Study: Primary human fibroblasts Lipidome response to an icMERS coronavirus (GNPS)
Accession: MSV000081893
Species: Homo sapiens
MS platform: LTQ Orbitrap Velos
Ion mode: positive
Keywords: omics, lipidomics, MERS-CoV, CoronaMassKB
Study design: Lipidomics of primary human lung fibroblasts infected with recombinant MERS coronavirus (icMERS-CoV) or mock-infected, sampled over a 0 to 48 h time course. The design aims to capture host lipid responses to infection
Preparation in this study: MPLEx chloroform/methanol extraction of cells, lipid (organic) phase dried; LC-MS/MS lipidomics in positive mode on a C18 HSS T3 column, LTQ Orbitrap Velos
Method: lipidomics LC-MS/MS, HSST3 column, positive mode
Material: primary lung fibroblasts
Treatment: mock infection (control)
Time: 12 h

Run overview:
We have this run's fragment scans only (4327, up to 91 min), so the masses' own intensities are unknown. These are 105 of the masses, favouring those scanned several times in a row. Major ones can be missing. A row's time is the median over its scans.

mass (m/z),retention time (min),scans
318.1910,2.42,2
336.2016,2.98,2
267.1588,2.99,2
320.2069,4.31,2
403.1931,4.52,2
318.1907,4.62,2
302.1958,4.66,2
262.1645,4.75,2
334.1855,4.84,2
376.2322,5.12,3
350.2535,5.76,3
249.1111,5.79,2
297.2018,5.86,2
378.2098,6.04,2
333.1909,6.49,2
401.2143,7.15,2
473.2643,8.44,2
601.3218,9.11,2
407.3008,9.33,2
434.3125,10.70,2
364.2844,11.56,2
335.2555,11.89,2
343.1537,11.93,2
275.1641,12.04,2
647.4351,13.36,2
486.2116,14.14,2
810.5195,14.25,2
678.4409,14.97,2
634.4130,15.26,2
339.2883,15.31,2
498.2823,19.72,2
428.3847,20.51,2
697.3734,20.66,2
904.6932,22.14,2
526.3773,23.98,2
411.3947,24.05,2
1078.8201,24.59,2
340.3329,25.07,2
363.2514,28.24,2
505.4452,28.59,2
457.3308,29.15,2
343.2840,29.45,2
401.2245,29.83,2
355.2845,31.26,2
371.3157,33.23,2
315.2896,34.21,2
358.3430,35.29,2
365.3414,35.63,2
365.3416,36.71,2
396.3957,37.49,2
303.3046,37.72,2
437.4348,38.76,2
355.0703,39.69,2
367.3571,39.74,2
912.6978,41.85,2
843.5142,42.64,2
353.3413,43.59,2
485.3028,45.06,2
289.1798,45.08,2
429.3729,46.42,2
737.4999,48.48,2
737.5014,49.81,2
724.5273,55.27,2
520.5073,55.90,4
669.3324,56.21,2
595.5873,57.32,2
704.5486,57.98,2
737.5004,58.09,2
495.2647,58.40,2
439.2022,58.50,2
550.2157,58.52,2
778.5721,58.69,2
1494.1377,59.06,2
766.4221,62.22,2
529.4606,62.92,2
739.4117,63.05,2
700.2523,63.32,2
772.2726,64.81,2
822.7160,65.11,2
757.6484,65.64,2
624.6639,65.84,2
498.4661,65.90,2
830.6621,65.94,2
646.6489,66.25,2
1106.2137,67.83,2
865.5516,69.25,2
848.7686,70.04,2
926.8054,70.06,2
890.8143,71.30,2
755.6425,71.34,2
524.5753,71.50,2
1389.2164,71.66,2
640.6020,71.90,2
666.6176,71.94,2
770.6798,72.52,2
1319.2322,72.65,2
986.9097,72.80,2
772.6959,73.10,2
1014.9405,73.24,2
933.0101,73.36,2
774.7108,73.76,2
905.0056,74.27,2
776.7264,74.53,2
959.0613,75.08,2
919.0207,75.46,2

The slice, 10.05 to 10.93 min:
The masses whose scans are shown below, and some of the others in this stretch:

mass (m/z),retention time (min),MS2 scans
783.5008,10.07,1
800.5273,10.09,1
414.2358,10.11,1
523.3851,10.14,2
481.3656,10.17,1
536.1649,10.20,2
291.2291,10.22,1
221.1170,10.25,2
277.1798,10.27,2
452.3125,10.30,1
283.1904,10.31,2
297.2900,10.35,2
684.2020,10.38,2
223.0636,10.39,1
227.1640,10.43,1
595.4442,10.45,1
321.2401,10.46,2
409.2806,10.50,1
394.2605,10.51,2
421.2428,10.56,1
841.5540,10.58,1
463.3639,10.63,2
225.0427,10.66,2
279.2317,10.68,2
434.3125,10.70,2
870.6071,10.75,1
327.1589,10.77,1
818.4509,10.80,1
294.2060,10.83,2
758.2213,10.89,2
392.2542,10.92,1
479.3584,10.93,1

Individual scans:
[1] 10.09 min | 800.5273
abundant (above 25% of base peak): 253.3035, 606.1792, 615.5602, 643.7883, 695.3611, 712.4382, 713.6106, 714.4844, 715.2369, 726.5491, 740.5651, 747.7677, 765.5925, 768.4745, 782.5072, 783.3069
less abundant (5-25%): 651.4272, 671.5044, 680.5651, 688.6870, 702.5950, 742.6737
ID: Ion formula probably C42H70N7O8+. This ion alone may not settle the call. Much of the strong signal is not assigned to this ion.

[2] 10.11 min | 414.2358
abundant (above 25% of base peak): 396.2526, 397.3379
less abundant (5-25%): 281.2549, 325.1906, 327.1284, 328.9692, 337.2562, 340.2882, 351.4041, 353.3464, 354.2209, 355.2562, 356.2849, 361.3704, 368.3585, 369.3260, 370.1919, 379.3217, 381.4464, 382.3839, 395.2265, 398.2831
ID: Composition C21H33N3NaO4+; not identified further. This ion alone may not settle the call.

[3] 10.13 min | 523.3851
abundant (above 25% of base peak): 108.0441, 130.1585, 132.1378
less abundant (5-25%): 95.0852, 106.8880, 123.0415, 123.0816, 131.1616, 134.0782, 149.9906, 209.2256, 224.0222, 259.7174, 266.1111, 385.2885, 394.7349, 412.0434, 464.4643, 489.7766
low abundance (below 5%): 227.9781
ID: Low-mass fragments fit 132.1378 C7H18NO+, 130.1585 C8H20N+, 95.0852 C7H11+. Formula: undetermined. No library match.

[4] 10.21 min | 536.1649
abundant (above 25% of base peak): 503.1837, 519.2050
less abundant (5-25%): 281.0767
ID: Reads as siloxane background ion. This scan alone may not settle the call.

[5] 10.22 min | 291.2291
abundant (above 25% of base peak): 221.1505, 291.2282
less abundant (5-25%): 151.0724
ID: Ranked ion formulas (unconfirmed): C17H32NaO2+ 0.08. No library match.

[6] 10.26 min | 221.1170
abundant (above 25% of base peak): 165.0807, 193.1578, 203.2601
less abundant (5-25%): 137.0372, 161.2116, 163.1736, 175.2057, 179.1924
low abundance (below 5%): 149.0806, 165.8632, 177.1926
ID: Composition C13H17O3+; not identified further. This scan alone may not settle the call. Much of the strong signal is not assigned to this ion.

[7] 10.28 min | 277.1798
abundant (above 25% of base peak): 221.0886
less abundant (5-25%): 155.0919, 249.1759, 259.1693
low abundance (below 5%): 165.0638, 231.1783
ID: Ion formula probably C17H25O3+. This ion alone may not settle the call. Much of the strong signal is not assigned to this ion.

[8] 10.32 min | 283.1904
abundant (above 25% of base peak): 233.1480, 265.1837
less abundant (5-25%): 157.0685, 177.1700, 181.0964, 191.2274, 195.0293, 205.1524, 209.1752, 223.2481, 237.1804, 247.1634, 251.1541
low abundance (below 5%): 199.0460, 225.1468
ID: Ion formula probably C16H27O4+. Much of the strong signal is not assigned to this ion.

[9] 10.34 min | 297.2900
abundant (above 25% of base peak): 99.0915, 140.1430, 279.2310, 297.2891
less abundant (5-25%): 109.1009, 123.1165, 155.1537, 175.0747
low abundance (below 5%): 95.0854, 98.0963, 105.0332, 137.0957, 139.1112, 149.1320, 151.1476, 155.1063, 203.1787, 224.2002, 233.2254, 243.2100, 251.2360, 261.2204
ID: Ion C18H37N2O+, likely [M+H]+ of C18H36N2O; structure open.
Assigned peaks:
- 95.0854 C7H11+
- 98.0963 C6H12N+
- 99.0915 C5H11N2+
- 109.1009 C8H13+
- 123.1165 C9H15+
- 137.0957 C9H13O+
- 139.1112 C9H15O+
- 140.1430 C9H18N+
- 149.1320 C11H17+
- 151.1476 C11H19+
- 155.1537 C9H19N2+
- 224.2002 C14H26NO+ (C4H11N lost)
- 233.2254 C17H29+
- 251.2360 C17H31O+ (CH6N2 lost)
- 297.2891 precursor
Possible structures for C18H36N2O [M+H]+ (probability):
- N-(2,2,6,6-tetramethylpiperidin-4-yl)nonanamide, CCCCCCCCC(=O)NC1CC(C)(C)NC(C)(C)C1, p=16%
- CC1(C)CC(OC2CC(C)(C)NC(C)(C)C2)CC(C)(C)N1, p=14%
- CC1(C)CCCC(C)(C)N1N1C(C)(C)CC(O)CC1(C)C, p=10%
- other, p=60%

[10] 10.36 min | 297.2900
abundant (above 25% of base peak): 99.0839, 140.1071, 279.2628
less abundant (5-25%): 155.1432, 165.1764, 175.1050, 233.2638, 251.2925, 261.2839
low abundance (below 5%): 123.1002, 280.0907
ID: Ion formula probably C18H37N2O+. This scan alone may not settle the call. Much of the strong signal is not assigned to this ion.

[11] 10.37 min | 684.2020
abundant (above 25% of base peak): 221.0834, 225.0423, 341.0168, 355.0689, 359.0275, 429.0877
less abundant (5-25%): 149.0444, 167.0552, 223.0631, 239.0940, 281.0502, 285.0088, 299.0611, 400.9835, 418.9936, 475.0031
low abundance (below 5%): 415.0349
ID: Reads as siloxane background ion.

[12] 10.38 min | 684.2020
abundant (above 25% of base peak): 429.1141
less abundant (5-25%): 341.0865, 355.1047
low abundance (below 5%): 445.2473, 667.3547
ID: Reads as siloxane background ion. This scan alone may not settle the call.

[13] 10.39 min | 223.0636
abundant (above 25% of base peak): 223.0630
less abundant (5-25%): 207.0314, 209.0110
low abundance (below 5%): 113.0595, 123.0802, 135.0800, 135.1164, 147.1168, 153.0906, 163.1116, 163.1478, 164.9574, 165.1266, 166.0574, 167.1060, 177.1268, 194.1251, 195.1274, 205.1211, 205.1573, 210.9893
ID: Reads as siloxane background ion.

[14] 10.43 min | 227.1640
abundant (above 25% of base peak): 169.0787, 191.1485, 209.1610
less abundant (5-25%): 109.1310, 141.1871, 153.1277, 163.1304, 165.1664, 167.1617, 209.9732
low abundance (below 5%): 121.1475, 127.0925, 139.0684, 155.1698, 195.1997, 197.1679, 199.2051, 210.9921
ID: Ion formula probably C13H23O3+. This scan alone may not settle the call. Much of the strong signal is not assigned to this ion.

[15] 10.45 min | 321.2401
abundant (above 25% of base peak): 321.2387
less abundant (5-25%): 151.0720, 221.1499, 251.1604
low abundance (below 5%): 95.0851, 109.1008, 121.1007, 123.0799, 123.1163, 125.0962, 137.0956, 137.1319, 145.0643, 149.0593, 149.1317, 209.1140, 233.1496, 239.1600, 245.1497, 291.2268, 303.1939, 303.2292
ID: Ion formula probably C18H34NaO3+. The call may need more than this one scan.
Assigned peaks:
- 95.0851 C7H11+
- 109.1008 C8H13+
- 121.1007 C9H13+
- 123.0799 C8H11O+
- 123.1163 C9H15+
- 125.0962 C8H13O+
- 137.0956 C9H13O+
- 137.1319 C10H17+
- 149.1317 C11H17+
- 151.0720 C7H12NaO2+
- 209.1140 C10H18NaO3+
- 221.1499 C12H22NaO2+
- 233.1496 C13H22NaO2+ (C5H12O lost)
- 239.1600 C12H24NaO3+ (C6H10 lost)
- 251.1604 C13H24NaO3+ (C5H10 lost)
- 291.2268 C17H32NaO2+ (CH2O lost)
- 303.2292 C18H32NaO2+ (H2O lost)
- 321.2387 precursor

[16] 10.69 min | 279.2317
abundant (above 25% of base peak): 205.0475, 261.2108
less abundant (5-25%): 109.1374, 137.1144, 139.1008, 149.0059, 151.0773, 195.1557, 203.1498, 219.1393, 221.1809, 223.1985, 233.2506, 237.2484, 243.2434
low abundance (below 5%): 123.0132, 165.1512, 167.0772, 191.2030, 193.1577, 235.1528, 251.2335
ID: Composition C18H31O2+; not identified further. This scan alone may not settle the call. Much of the strong signal is not assigned to this ion.

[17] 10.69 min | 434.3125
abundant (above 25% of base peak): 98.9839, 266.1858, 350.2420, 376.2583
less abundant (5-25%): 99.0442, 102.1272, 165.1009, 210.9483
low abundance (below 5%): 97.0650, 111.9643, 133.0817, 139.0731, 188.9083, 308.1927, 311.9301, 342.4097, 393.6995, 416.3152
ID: Low-mass fragments fit 102.1272 C6H16N+, 99.0442 C5H7O2+. Formula: undetermined. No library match.

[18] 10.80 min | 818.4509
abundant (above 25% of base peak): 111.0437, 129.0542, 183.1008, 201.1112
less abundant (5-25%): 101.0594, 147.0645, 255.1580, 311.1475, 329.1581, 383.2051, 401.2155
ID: [M+NH4]+ of C40H64O16; best candidate, uncertain: O=C1CCCCC(=O)OCCCCOC(=O)CCCCC(=O)OCCCCOC(=O)CCCCC(=O)OCCCCOC(=O)CCCCC(=O)OCCCCO1.
Assigned peaks:
- 101.0594 C5H9O2+
- 111.0437 C6H7O2+
- 129.0542 C6H9O3+
- 147.0645 C6H11O4+
- 183.1008 C10H15O3+
- 201.1112 C10H17O4+
- 255.1580 C14H23O4+
- 311.1475 C16H23O6+
- 329.1581 C16H25O7+
- 383.2051 C20H31O7+
- 401.2155 C20H33O8+
Possible structures for C40H64O16 [M+NH4]+ (probability):
- O=C1CCCCC(=O)OCCCCOC(=O)CCCCC(=O)OCCCCOC(=O)CCCCC(=O)OCCCCOC(=O)CCCCC(=O)OCCCCO1, p=61%
- other, p=39%

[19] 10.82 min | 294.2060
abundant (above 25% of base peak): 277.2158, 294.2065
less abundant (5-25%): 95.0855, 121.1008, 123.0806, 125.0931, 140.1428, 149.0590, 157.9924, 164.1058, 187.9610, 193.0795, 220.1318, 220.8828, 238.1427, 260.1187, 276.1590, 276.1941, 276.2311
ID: Ion C17H28NO3+, likely [M+H]+ of C17H27NO3; structure open.
Assigned peaks:
- 95.0855 C7H11+
- 121.1008 C9H13+
- 123.0806 C8H11O+
- 140.1428 C9H18N+
- 149.0590 C9H9O2+
- 164.1058 C10H14NO+
- 220.1318 C13H18NO2+ (C4H10O lost)
- 238.1427 C13H20NO3+ (C4H8 lost)
- 276.1941 C17H26NO2+ (H2O lost)
- 294.2065 precursor

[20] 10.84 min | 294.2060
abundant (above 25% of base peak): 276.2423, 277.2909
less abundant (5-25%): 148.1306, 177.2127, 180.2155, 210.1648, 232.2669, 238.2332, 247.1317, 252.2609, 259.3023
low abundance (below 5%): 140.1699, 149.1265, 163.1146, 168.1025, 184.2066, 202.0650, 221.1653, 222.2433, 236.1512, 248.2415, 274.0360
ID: Ion formula probably C17H28NO3+. Much of the strong signal is not assigned to this ion.

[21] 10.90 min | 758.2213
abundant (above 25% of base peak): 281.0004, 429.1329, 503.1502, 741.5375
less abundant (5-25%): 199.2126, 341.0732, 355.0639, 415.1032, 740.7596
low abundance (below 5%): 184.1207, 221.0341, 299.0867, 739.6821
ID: Reads as siloxane background ion. This scan alone may not settle the call.

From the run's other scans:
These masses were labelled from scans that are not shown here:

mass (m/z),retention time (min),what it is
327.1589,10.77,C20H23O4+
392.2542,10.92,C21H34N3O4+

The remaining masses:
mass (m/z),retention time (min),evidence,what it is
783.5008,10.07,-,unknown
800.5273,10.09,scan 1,tentatively C42H70N7O8+ (the spectrum may be mixed)
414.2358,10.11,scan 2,probably C21H33N3NaO4+
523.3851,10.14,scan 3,unknown
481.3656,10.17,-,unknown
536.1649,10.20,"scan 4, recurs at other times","probably a siloxane background ion (perhaps background, or a peak's tail)"
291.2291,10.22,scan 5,unknown
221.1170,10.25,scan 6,probably C13H17O3+ (the spectrum may be mixed)
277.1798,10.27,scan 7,tentatively C17H25O3+ (the spectrum may be mixed)
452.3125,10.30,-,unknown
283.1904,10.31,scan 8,tentatively C16H27O4+ (the spectrum may be mixed)
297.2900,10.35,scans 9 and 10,probably C18H36N2O [M+H]+
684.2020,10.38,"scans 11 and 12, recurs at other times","probably a siloxane background ion (perhaps background, or a peak's tail)"
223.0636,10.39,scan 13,probably a siloxane background ion
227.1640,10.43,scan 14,tentatively C13H23O3+ (the spectrum may be mixed)
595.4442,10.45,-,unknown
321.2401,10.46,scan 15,tentatively C18H34NaO3+
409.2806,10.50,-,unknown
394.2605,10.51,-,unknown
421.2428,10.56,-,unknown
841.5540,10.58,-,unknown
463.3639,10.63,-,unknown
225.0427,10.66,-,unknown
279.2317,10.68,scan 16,probably C18H31O2+ (the spectrum may be mixed)
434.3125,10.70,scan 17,unknown
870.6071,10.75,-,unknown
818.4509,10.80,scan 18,"tentatively O=C1CCCCC(=O)OCCCCOC(=O)CCCCC(=O)OCCCCOC(=O)CCCCC(=O)OCCCCOC(=O)CCCCC(=O)OCCCCO1, C40H64O16 [M+NH4]+, usually a lab contaminant"
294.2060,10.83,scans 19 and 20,probably C17H27NO3 [M+H]+
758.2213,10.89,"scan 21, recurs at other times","probably a siloxane background ion (perhaps background, or a peak's tail)"
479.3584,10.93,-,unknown